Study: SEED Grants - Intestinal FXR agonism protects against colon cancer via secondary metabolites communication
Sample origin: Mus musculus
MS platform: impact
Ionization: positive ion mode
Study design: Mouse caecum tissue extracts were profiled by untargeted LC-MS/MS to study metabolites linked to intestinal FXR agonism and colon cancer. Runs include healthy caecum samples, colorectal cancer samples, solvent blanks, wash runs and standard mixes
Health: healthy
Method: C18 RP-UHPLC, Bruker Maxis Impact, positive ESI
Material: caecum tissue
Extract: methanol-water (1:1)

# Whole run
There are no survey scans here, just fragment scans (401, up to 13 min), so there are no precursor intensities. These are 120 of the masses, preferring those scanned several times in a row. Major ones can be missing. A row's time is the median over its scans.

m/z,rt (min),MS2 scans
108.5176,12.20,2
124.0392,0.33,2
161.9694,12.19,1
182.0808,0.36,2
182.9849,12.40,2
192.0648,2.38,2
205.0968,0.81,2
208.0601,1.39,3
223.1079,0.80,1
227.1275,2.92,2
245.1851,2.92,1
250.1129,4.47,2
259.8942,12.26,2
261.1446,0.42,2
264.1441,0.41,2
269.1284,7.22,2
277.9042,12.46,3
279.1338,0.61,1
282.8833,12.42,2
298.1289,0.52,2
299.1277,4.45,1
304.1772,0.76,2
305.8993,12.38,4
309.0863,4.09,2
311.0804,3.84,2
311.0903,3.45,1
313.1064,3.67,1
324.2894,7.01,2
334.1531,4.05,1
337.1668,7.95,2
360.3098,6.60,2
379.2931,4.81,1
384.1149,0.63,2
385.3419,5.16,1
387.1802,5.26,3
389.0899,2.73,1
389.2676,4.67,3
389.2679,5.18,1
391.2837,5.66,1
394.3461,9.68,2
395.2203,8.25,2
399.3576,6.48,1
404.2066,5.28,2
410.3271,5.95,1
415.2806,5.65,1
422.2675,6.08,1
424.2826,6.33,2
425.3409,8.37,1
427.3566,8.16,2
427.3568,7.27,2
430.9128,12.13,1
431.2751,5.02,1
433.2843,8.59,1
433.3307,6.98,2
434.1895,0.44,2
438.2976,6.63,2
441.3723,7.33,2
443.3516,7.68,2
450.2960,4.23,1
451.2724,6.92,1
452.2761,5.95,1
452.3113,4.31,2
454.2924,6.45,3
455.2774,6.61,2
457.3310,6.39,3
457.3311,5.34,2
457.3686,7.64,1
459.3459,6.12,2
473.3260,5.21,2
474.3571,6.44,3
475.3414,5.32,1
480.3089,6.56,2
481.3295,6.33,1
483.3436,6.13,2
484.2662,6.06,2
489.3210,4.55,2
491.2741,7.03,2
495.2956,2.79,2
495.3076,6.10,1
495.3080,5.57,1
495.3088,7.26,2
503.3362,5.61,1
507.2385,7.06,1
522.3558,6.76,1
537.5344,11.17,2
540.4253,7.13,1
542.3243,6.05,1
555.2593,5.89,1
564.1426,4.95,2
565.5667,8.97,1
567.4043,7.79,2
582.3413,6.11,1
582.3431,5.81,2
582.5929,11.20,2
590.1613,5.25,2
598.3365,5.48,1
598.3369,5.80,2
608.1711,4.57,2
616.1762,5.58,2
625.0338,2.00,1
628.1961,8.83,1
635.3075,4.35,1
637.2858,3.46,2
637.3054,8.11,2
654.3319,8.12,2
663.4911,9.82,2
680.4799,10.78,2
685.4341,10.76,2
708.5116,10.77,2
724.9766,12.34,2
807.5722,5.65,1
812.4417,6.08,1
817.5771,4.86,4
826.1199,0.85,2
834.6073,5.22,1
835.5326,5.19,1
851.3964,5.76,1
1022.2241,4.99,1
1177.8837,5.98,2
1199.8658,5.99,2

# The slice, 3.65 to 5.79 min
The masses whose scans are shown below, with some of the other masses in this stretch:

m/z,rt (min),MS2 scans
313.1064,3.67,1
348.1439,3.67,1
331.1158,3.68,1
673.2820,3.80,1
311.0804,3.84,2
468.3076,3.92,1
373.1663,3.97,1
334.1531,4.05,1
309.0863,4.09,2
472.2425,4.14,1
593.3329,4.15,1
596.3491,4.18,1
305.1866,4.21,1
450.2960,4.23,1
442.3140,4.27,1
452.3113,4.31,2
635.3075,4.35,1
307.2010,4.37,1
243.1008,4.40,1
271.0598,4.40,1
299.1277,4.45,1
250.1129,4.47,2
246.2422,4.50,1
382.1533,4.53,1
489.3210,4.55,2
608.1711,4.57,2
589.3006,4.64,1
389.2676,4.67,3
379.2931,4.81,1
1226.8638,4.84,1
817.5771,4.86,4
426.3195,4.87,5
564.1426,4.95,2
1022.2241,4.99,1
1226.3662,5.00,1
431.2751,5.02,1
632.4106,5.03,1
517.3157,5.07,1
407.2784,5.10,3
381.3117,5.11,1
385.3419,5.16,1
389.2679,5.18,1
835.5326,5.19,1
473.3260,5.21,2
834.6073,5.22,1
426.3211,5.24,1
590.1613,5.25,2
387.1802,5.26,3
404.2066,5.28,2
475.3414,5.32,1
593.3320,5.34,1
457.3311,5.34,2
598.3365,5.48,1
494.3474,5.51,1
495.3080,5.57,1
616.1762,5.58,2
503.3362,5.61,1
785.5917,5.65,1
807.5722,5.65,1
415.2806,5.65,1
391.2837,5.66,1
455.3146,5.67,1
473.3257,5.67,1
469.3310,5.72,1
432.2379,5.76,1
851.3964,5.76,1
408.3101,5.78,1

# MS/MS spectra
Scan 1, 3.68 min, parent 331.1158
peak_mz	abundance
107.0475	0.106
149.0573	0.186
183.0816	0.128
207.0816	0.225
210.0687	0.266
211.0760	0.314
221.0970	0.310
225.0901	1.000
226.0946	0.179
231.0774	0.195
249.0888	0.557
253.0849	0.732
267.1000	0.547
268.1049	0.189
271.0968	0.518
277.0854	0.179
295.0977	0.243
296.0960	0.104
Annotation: Best ion formula, uncertain: C18H19O6+. This ion alone may not settle the call.

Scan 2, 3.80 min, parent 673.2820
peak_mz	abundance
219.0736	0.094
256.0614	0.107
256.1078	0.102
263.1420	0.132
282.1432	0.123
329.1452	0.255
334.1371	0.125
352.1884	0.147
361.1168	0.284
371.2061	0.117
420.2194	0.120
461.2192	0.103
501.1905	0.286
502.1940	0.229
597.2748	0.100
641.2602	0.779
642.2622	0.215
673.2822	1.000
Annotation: Ion C34H42N4NaO9+, likely [M+Na]+ of C34H42N4O9; structure open. (p = 0.83). Class: Tetrapyrroles and derivatives. This ion alone may not settle the call.
Assigned peaks:
  673.2822 C34H42N4NaO9+ (precursor)
  502.1940 C26H29N3NaO6+
  352.1884 C20H27NNaO3+
  334.1371 C14H21N3NaO5+
  329.1452 C13H21N4O6+
  263.1420 C19H19O+
  256.1078 C14H14N3O2+
  256.0614 C15H9N2NaO+•
  219.0736 C9H12N2NaO3+

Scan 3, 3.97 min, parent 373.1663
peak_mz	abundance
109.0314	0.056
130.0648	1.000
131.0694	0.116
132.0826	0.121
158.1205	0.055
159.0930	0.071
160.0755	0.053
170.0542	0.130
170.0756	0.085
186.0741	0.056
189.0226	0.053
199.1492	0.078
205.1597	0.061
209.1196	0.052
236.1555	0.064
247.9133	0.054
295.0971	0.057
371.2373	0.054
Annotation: Best ion formula, uncertain: C19H22FN4O3+. (p = 0.54).
Assigned peaks:
  236.1555 C13H19FN3+
  209.1196 C10H14FN4+
  160.0755 C10H10NO+
  159.0930 C7H12FN2O+
  132.0826 C6H11FNO+
  130.0648 C9H8N+

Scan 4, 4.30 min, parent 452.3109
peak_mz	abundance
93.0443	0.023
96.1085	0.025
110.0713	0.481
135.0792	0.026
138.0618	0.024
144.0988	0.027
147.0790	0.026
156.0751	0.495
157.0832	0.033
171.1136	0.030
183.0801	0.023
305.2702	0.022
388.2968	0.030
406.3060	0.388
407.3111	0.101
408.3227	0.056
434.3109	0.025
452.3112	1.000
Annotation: Ion C24H42N3O5+, likely [M+H]+ of C24H41N3O5; structure open. (p = 0.91). Class: Carboxylic acids and derivatives.
Structure candidates for C24H41N3O5 [M+H]+, most likely first:
  O=C(O)CCCCCCCCCCCCCCCCC(=O)NC(Cc1cnc[nH]1)C(=O)O (in silico): 0.12
  O=C(CCCCCCCC1OC1CCCCCCCCO)NC(Cc1cnc[nH]1)C(=O)O (in silico): 0.04
  not listed: 0.84
Assigned peaks:
  452.3112 C24H42N3O5+ (precursor)
  408.3227 C23H42N3O3+ (loss of CO2)
  406.3060 C23H40N3O3+ (loss of CH2O2)
  388.2968 C23H38N3O2+ (loss of CH2O2 + H2O)
  183.0801 C13H11O+
  171.1136 C8H15N2O2+
  110.0713 C5H8N3+
  93.0443 C5H5N2+

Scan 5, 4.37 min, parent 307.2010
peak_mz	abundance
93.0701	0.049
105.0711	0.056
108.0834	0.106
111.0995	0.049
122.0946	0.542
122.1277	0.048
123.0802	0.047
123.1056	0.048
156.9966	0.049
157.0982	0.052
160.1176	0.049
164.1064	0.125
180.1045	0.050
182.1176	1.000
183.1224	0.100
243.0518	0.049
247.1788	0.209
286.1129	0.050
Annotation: Best ion formula, uncertain: C17H27N2O3+. A better scan would help confirm this. (p = 0.78).
Assigned peaks:
  182.1176 C10H16NO2+
  164.1064 C10H14NO+
  123.0802 C8H11O+
  93.0701 C7H9+

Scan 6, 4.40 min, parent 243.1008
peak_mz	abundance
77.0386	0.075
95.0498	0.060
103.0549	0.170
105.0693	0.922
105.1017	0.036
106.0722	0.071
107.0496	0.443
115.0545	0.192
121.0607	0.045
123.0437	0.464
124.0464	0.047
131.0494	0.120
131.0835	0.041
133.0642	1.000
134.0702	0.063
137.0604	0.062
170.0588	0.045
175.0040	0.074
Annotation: C15H14O3, [M+H]+: Equol or an isomer (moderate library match). c1cc2c(cc1O)OCC(c1ccc(O)cc1)C2. Compound class: Isoflavonoids.
Assigned peaks:
  133.0642 C9H9O+
  131.0494 C9H7O+
  123.0437 C7H7O2+
  115.0545 C9H7+
  107.0496 C7H7O+
  105.0693 C8H9+
  103.0549 C8H7+

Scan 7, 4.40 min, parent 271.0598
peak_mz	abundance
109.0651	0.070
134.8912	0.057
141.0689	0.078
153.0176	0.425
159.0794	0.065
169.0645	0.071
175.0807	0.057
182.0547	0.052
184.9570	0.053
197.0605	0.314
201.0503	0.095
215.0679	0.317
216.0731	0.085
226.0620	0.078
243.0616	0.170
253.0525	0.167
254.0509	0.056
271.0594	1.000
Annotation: Composition C15H11O5+; not identified further.

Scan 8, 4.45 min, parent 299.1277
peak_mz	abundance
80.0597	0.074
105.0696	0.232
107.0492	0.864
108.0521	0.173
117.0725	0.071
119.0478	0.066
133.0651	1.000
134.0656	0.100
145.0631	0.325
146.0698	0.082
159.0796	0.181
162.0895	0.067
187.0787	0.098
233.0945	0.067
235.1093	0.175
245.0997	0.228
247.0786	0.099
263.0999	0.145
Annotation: Composition C18H19O4+; not identified further. A better scan would help confirm this. (p = 0.98).
Structure candidates for C18H18O4 [M+H]+, most likely first:
  Enterolactone, O=C1OCC(Cc2cccc(O)c2)C1Cc1cccc(O)c1: 0.25
  3,4-bis[(4-hydroxyphenyl)methyl]oxolan-2-one, O=C1OCC(Cc2ccc(O)cc2)C1Cc1ccc(O)cc1: 0.06
  not listed: 0.69
Assigned peaks:
  159.0796 C11H11O+
  133.0651 C9H9O+
  107.0492 C7H7O+
  105.0696 C8H9+

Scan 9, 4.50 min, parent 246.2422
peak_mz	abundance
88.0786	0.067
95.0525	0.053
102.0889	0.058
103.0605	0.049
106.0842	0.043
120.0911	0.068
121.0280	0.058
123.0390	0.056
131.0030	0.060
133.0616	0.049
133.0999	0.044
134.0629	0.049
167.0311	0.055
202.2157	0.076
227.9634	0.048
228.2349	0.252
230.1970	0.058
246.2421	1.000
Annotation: Best ion formula, uncertain: C14H32NO2+.

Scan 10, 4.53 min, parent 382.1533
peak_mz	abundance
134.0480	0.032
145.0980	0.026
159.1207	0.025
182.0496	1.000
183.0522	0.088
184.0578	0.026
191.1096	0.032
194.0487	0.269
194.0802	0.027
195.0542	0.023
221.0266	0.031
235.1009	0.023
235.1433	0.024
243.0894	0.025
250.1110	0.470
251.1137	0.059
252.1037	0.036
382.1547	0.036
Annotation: [M+H]+ of C16H23N5O4S, probably CSc1nc(NCC=C(C)C)c2ncn(C3OC(CO)C(O)C3O)c2n1. (p = 0.72). Class: Purine nucleosides.
Structure candidates for C16H23N5O4S [M+H]+, most likely first:
  CSc1nc(NCC=C(C)C)c2ncn(C3OC(CO)C(O)C3O)c2n1: 0.72
  not listed: 0.28
Assigned peaks:
  382.1547 C16H24N5O4S+ (precursor)
  182.0496 C6H8N5S+

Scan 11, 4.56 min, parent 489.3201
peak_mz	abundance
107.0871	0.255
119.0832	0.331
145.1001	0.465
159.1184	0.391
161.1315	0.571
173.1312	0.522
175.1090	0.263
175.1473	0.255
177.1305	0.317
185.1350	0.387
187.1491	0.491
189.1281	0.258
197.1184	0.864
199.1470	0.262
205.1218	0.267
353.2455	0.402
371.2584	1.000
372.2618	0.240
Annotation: Composition C29H45O6+; not identified further. A better scan would help confirm this.

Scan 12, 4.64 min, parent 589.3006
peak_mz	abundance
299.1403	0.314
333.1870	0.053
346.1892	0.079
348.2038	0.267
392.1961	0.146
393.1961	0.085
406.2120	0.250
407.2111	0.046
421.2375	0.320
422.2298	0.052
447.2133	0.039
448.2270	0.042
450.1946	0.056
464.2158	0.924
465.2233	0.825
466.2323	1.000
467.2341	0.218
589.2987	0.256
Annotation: Ion C33H41N4O6+, likely [M+H]+ of C33H40N4O6; structure open. (p = 0.85). Class: Tetrapyrroles and derivatives.
Structure candidates for C33H40N4O6 [M+H]+, most likely first:
  CC=C1C(=CC2=NC(=Cc3[nH]c(CC4NC(=O)C(CC)=C4C)c(C)c3CCC(=O)O)C(CCC(=O)O)=C2C)NC(=O)C1C (in silico): 0.13
  not listed: 0.87
Assigned peaks:
  589.2987 C33H41N4O6+ (precursor)
  466.2323 C26H32N3O5+
  465.2233 C26H31N3O5+•
  464.2158 C26H30N3O5+
  448.2270 C31H30NO2+
  422.2298 C21H32N3O6+
  407.2111 C28H27N2O+
  406.2120 C24H28N3O3+
  393.1961 C27H25N2O+
  392.1961 C23H26N3O3+
  348.2038 C19H28N2O4+•
  299.1403 C20H17N3+•

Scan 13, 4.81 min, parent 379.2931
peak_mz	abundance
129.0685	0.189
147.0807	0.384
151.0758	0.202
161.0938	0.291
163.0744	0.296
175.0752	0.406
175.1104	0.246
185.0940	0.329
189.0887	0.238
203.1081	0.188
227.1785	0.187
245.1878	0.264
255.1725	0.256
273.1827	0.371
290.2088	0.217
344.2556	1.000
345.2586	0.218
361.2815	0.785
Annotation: Best ion formula, uncertain: C22H39N2O3+.

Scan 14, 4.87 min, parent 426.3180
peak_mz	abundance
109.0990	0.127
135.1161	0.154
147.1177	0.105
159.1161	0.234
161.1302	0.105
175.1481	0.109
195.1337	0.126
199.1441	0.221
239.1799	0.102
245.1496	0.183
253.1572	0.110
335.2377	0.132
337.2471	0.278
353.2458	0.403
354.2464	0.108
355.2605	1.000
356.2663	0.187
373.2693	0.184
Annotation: By mass alone: 159.1161 C12H15+, 135.1161 C10H15+.

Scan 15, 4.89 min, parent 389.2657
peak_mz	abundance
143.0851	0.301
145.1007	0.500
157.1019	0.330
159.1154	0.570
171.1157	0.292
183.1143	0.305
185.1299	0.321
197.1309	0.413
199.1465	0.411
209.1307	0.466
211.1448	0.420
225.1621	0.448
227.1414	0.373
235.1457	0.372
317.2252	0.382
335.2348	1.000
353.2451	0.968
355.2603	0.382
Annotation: Neutral losses: 2 H2O to 353.2451, 3 H2O to 335.2348. By mass alone: 145.1007 C11H13+, 143.0851 C11H11+.

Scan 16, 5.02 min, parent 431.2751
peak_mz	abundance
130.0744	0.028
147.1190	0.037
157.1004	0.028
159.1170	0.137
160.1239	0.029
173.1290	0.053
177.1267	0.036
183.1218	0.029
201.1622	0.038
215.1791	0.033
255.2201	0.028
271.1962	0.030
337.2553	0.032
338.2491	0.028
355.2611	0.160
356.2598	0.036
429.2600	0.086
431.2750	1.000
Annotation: Best ion formula, uncertain: C24H40NaO5+. (p = 0.62).
Assigned peaks:
  431.2750 C24H40NaO5+ (precursor)
  355.2611 C22H36NaO2+ (loss of C2H4O3)
  215.1791 C16H23+
  177.1267 C12H17O+
  160.1239 C12H16+•
  159.1170 C12H15+
  157.1004 C12H13+

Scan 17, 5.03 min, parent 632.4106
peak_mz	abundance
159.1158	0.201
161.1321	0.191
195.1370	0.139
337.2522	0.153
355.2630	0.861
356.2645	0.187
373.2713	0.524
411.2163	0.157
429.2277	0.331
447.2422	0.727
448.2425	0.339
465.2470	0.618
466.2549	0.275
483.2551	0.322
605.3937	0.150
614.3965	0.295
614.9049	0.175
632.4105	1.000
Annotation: By mass alone: 161.1321 C12H17+.

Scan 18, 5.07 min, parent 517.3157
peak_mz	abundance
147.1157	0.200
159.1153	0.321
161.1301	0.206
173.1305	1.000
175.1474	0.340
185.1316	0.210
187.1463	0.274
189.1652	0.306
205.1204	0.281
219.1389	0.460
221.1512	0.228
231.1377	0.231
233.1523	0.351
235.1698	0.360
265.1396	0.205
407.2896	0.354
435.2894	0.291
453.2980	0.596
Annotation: Composition C30H45O7+; not identified further. A better scan would help confirm this.

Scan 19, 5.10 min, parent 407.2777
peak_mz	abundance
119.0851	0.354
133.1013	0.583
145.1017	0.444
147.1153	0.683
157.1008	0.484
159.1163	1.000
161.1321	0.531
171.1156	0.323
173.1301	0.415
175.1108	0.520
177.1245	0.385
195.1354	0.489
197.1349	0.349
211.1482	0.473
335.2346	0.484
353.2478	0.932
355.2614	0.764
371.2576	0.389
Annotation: Composition C24H39O5+; not identified further.

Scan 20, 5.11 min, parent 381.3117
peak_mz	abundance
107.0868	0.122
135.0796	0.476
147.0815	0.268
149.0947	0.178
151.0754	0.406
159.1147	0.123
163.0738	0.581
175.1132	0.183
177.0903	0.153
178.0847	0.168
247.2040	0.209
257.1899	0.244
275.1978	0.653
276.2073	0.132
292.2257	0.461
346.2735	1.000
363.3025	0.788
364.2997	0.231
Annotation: Composition C22H41N2O3+; not identified further. A better scan would help confirm this.

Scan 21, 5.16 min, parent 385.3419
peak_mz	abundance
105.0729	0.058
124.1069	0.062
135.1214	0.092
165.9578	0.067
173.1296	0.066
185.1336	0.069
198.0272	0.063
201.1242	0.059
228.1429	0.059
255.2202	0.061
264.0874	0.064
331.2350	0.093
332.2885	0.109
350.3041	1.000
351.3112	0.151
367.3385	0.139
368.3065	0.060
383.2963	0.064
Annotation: Best ion formula, uncertain: C22H45N2O3+. (p = 0.86).
Assigned peaks:
  350.3041 C22H40NO2+ (loss of H2O + NH3)

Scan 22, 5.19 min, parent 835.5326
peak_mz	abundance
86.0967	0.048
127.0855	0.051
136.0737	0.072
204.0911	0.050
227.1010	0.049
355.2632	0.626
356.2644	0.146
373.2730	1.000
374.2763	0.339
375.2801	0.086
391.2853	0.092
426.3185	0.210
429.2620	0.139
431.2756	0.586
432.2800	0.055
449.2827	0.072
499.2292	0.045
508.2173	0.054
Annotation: Composition C48H76NaO10+; not identified further. A better scan would help confirm this. (p = 0.92).
Assigned peaks:
  499.2292 C26H36NaO8+
  431.2756 C24H40NaO5+
  391.2853 C24H39O4+
  373.2730 C24H37O3+
  355.2632 C24H35O2+

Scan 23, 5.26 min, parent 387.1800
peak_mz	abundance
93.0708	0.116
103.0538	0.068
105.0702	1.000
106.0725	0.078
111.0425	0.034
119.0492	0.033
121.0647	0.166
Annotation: Tentatively Cc1ccc(C2OC3COC(c4ccc(C)cc4)OC3C(C(O)CO)O2)cc1 (C22H26O6, [M+H]+). (p = 0.51).
Structure candidates for C22H26O6 [M+H]+, most likely first:
  Cc1ccc(C2OC3COC(c4ccc(C)cc4)OC3C(C(O)CO)O2)cc1: 0.51
  Cc1ccc(C2OCC(C3OC(c4ccc(C)cc4)OC3C(O)CO)O2)cc1: 0.05
  Cc1ccc(C2OCC(C(O)C(O)C3COC(c4ccc(C)cc4)O3)O2)cc1: 0.04
  not listed: 0.40
Assigned peaks:
  121.0647 C8H9O+
  105.0702 C8H9+
  103.0538 C8H7+

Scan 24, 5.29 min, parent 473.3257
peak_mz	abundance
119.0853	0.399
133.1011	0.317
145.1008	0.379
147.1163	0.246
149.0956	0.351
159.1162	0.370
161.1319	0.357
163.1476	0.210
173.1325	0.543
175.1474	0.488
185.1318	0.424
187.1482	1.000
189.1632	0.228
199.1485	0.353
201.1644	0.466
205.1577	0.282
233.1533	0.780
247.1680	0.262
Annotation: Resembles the [M+H]+ spectrum of ilexgeninA (CC1CCC2(C(=O)O)CCC3(C)C(=CCC4C5(C)CCC(O)C(C)(C(=O)O)C5CCC43C)C2C1(C)O, m/z 503.3367); the precursor differs by -CH2O. 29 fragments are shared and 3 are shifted. So [M+H]+ of C29H44O5. The formula is firmer than the structure.
Assigned peaks:
  247.1680 C16H23O2+
  201.1644 C15H21+
  199.1485 C15H19+
  189.1632 C14H21+
  187.1482 C14H19+
  185.1318 C14H17+
  175.1474 C13H19+
  173.1325 C13H17+
  163.1476 C12H19+
  161.1319 C12H17+
  159.1162 C12H15+
  147.1163 C11H15+
  145.1008 C11H13+
  133.1011 C10H13+
  119.0853 C9H11+

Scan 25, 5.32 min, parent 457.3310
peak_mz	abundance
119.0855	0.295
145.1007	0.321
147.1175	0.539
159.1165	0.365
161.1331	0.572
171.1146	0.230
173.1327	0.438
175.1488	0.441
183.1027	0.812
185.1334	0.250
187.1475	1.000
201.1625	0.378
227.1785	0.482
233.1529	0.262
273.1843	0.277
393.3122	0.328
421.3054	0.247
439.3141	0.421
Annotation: Composition C29H45O4+; not identified further. A better scan would help confirm this. (p = 0.98).
Assigned peaks:
  273.1843 C18H25O2+
  233.1529 C15H21O2+
  227.1785 C17H23+
  187.1475 C14H19+
  175.1488 C13H19+
  173.1327 C13H17+
  161.1331 C12H17+
  159.1165 C12H15+
  147.1175 C11H15+
  145.1007 C11H13+
  119.0855 C9H11+

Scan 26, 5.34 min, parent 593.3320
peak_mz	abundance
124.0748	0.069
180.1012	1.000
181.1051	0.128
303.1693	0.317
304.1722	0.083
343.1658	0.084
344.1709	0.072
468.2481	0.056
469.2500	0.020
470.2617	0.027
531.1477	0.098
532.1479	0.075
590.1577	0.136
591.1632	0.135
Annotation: Tentatively Urobilinogen, CCC1=C(C)C(Cc2[nH]c(Cc3[nH]c(CC4NC(=O)C(C)=C4CC)c(C)c3CCC(=O)O)c(CCC(=O)O)c2C)NC1=O (C33H44N4O6, [M+H]+). (p = 0.63). Class: Tetrapyrroles and derivatives.
Structure candidates for C33H44N4O6 [M+H]+, most likely first:
  Urobilinogen, CCC1=C(C)C(Cc2[nH]c(Cc3[nH]c(CC4NC(=O)C(C)=C4CC)c(C)c3CCC(=O)O)c(CCC(=O)O)c2C)NC1=O: 0.63
  CCC1=C(C)C(Cc2[nH]c(Cc3[nH]c(CC4NC(=O)C(CC)=C4C)c(C)c3CCC(=O)O)c(CCC(=O)O)c2C)NC1=O: 0.06
  not listed: 0.31
Assigned peaks:
  468.2481 C26H34N3O5+
  343.1658 C19H23N2O4+
  303.1693 C17H23N2O3+
  180.1012 C10H14NO2+
  124.0748 C7H10NO+

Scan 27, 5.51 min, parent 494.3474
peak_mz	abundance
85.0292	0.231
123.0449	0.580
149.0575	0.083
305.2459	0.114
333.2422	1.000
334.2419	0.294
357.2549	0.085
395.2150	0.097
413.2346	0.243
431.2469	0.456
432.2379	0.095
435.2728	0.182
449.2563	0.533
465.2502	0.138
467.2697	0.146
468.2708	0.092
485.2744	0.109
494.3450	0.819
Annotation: Best ion formula, uncertain: C28H48NO6+. (p = 0.77).
Assigned peaks:
  494.3450 C28H48NO6+ (precursor)
  435.2728 C25H39O6+ (loss of C3H9N)
  333.2422 C21H33O3+
  305.2459 C20H33O2+
  123.0449 C7H7O2+
  85.0292 C4H5O2+

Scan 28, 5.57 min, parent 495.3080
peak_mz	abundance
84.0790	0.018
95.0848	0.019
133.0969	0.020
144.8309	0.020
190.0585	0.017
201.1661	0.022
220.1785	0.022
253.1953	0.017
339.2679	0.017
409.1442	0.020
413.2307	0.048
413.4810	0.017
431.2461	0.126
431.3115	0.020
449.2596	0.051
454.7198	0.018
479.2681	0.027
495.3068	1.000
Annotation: By mass alone: 133.0969 C5H13N2O2+, 95.0848 C7H11+.

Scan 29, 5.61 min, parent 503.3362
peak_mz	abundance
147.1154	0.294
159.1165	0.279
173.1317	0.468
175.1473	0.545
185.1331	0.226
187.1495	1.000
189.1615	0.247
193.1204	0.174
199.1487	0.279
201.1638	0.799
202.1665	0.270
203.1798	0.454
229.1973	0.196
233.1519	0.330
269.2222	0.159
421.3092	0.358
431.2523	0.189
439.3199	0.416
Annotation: Composition C30H47O6+; not identified further. (p = 1.00). Class: Prenol lipids.
Assigned peaks:
  439.3199 C29H43O3+ (loss of CH2O2 + H2O)
  421.3092 C29H41O2+
  203.1798 C15H23+
  201.1638 C15H21+
  199.1487 C15H19+
  185.1331 C14H17+
  175.1473 C13H19+
  173.1317 C13H17+
  159.1165 C12H15+

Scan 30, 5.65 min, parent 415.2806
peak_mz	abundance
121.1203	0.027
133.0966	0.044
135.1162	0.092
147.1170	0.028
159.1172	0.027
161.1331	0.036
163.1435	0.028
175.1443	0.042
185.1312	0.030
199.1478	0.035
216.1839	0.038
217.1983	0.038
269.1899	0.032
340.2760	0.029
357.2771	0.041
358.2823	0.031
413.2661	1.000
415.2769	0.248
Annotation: Composition C24H40NaO4+; not identified further. May be an in-source fragment.

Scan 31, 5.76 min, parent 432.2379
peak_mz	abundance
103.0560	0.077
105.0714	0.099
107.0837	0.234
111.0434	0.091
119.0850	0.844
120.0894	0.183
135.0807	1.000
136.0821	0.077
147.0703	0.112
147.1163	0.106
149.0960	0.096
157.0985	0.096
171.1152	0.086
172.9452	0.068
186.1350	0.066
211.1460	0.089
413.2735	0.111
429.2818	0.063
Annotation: Composition C24H34NO6+; not identified further. (p = 0.94).
Assigned peaks:
  149.0960 C10H13O+
  147.1163 C11H15+
  135.0807 C9H11O+
  119.0850 C9H11+
  111.0434 C6H7O2+

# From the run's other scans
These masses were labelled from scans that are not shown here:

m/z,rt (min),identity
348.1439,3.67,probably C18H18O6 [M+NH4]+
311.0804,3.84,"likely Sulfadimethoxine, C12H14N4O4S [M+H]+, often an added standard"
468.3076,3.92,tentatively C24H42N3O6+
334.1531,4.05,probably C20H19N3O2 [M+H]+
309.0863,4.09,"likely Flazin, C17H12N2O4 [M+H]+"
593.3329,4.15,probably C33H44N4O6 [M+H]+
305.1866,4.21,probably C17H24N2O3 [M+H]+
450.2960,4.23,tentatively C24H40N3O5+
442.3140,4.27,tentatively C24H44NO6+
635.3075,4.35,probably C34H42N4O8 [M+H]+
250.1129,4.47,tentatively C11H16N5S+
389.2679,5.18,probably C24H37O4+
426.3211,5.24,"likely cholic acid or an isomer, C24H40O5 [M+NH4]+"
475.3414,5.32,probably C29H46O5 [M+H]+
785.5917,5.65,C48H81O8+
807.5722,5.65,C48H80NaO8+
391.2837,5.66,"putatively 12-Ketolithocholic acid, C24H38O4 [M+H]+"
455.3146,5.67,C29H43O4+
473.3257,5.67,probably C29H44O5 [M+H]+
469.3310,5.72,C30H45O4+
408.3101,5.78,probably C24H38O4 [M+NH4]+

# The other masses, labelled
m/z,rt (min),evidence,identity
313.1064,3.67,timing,probably [M+H-H2O]+ of the molecule that gives 348.1439 (C18H18O6)
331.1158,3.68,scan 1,tentatively C18H19O6+
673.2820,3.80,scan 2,probably C34H42N4O9 [M+Na]+
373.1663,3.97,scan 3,tentatively C19H22FN4O3+
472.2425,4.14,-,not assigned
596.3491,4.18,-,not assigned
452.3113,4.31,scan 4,probably C24H41N3O5 [M+H]+
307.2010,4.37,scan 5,tentatively C17H27N2O3+
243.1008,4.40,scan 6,"tentatively Equol or an isomer, C15H14O3 [M+H]+"
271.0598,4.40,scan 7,probably C15H11O5+
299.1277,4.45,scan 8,probably C18H19O4+
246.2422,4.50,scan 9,tentatively C14H32NO2+
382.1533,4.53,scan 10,"likely CSc1nc(NCC=C(C)C)c2ncn(C3OC(CO)C(O)C3O)c2n1, C16H23N5O4S [M+H]+"
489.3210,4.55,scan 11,probably C29H45O6+
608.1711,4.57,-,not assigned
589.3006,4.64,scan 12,probably C33H40N4O6 [M+H]+
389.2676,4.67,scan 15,not assigned
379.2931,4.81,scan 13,tentatively C22H39N2O3+
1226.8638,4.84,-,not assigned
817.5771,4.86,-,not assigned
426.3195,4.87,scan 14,not assigned
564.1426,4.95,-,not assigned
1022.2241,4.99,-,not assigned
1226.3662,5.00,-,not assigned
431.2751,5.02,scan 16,tentatively C24H40NaO5+
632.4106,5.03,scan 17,not assigned
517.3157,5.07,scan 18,probably C30H45O7+
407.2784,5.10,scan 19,probably C24H39O5+
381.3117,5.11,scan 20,probably C22H41N2O3+
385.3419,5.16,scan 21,tentatively C22H45N2O3+
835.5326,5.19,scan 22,probably C48H76NaO10+
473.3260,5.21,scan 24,probably C29H44O5 [M+H]+
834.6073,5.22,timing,probably [2M+NH4]+ of the molecule that gives 426.3211 (likely cholic acid or an isomer)
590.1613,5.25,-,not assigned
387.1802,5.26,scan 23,"tentatively Cc1ccc(C2OC3COC(c4ccc(C)cc4)OC3C(C(O)CO)O2)cc1, C22H26O6 [M+H]+"
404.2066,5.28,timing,probably [M+NH4]+ of the molecule that gives 387.1802 (C22H26O6)
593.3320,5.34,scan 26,"tentatively Urobilinogen, C33H44N4O6 [M+H]+"
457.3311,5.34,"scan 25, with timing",probably [M+H-H2O]+ of the molecule that gives 475.3414 (C29H46O5)
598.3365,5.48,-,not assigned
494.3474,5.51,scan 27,tentatively C28H48NO6+
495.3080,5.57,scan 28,not assigned
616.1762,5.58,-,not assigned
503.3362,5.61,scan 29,C30H47O6+
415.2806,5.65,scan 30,probably C24H40NaO4+
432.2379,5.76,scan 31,C24H34NO6+
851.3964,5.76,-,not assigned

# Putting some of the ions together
- At 3.67 min, 2 masses probably come from one molecule, C18H18O6: 348.1439 [M+NH4]+ and 313.1064 [M+H-H2O]+.
- At 5.24 min, 2 masses probably come from one molecule, likely cholic acid or an isomer (C24H40O5): 426.3211 [M+NH4]+ and 834.6073 [2M+NH4]+.
- At 5.26 min, 2 masses probably come from one molecule, tentatively Cc1ccc(C2OC3COC(c4ccc(C)cc4)OC3C(C(O)CO)O2)cc1 (C22H26O6): 387.1802 [M+H]+ and 404.2066 [M+NH4]+.
- At 5.32 min, 2 masses probably come from one molecule, C29H46O5: 475.3414 [M+H]+ and 457.3311 [M+H-H2O]+.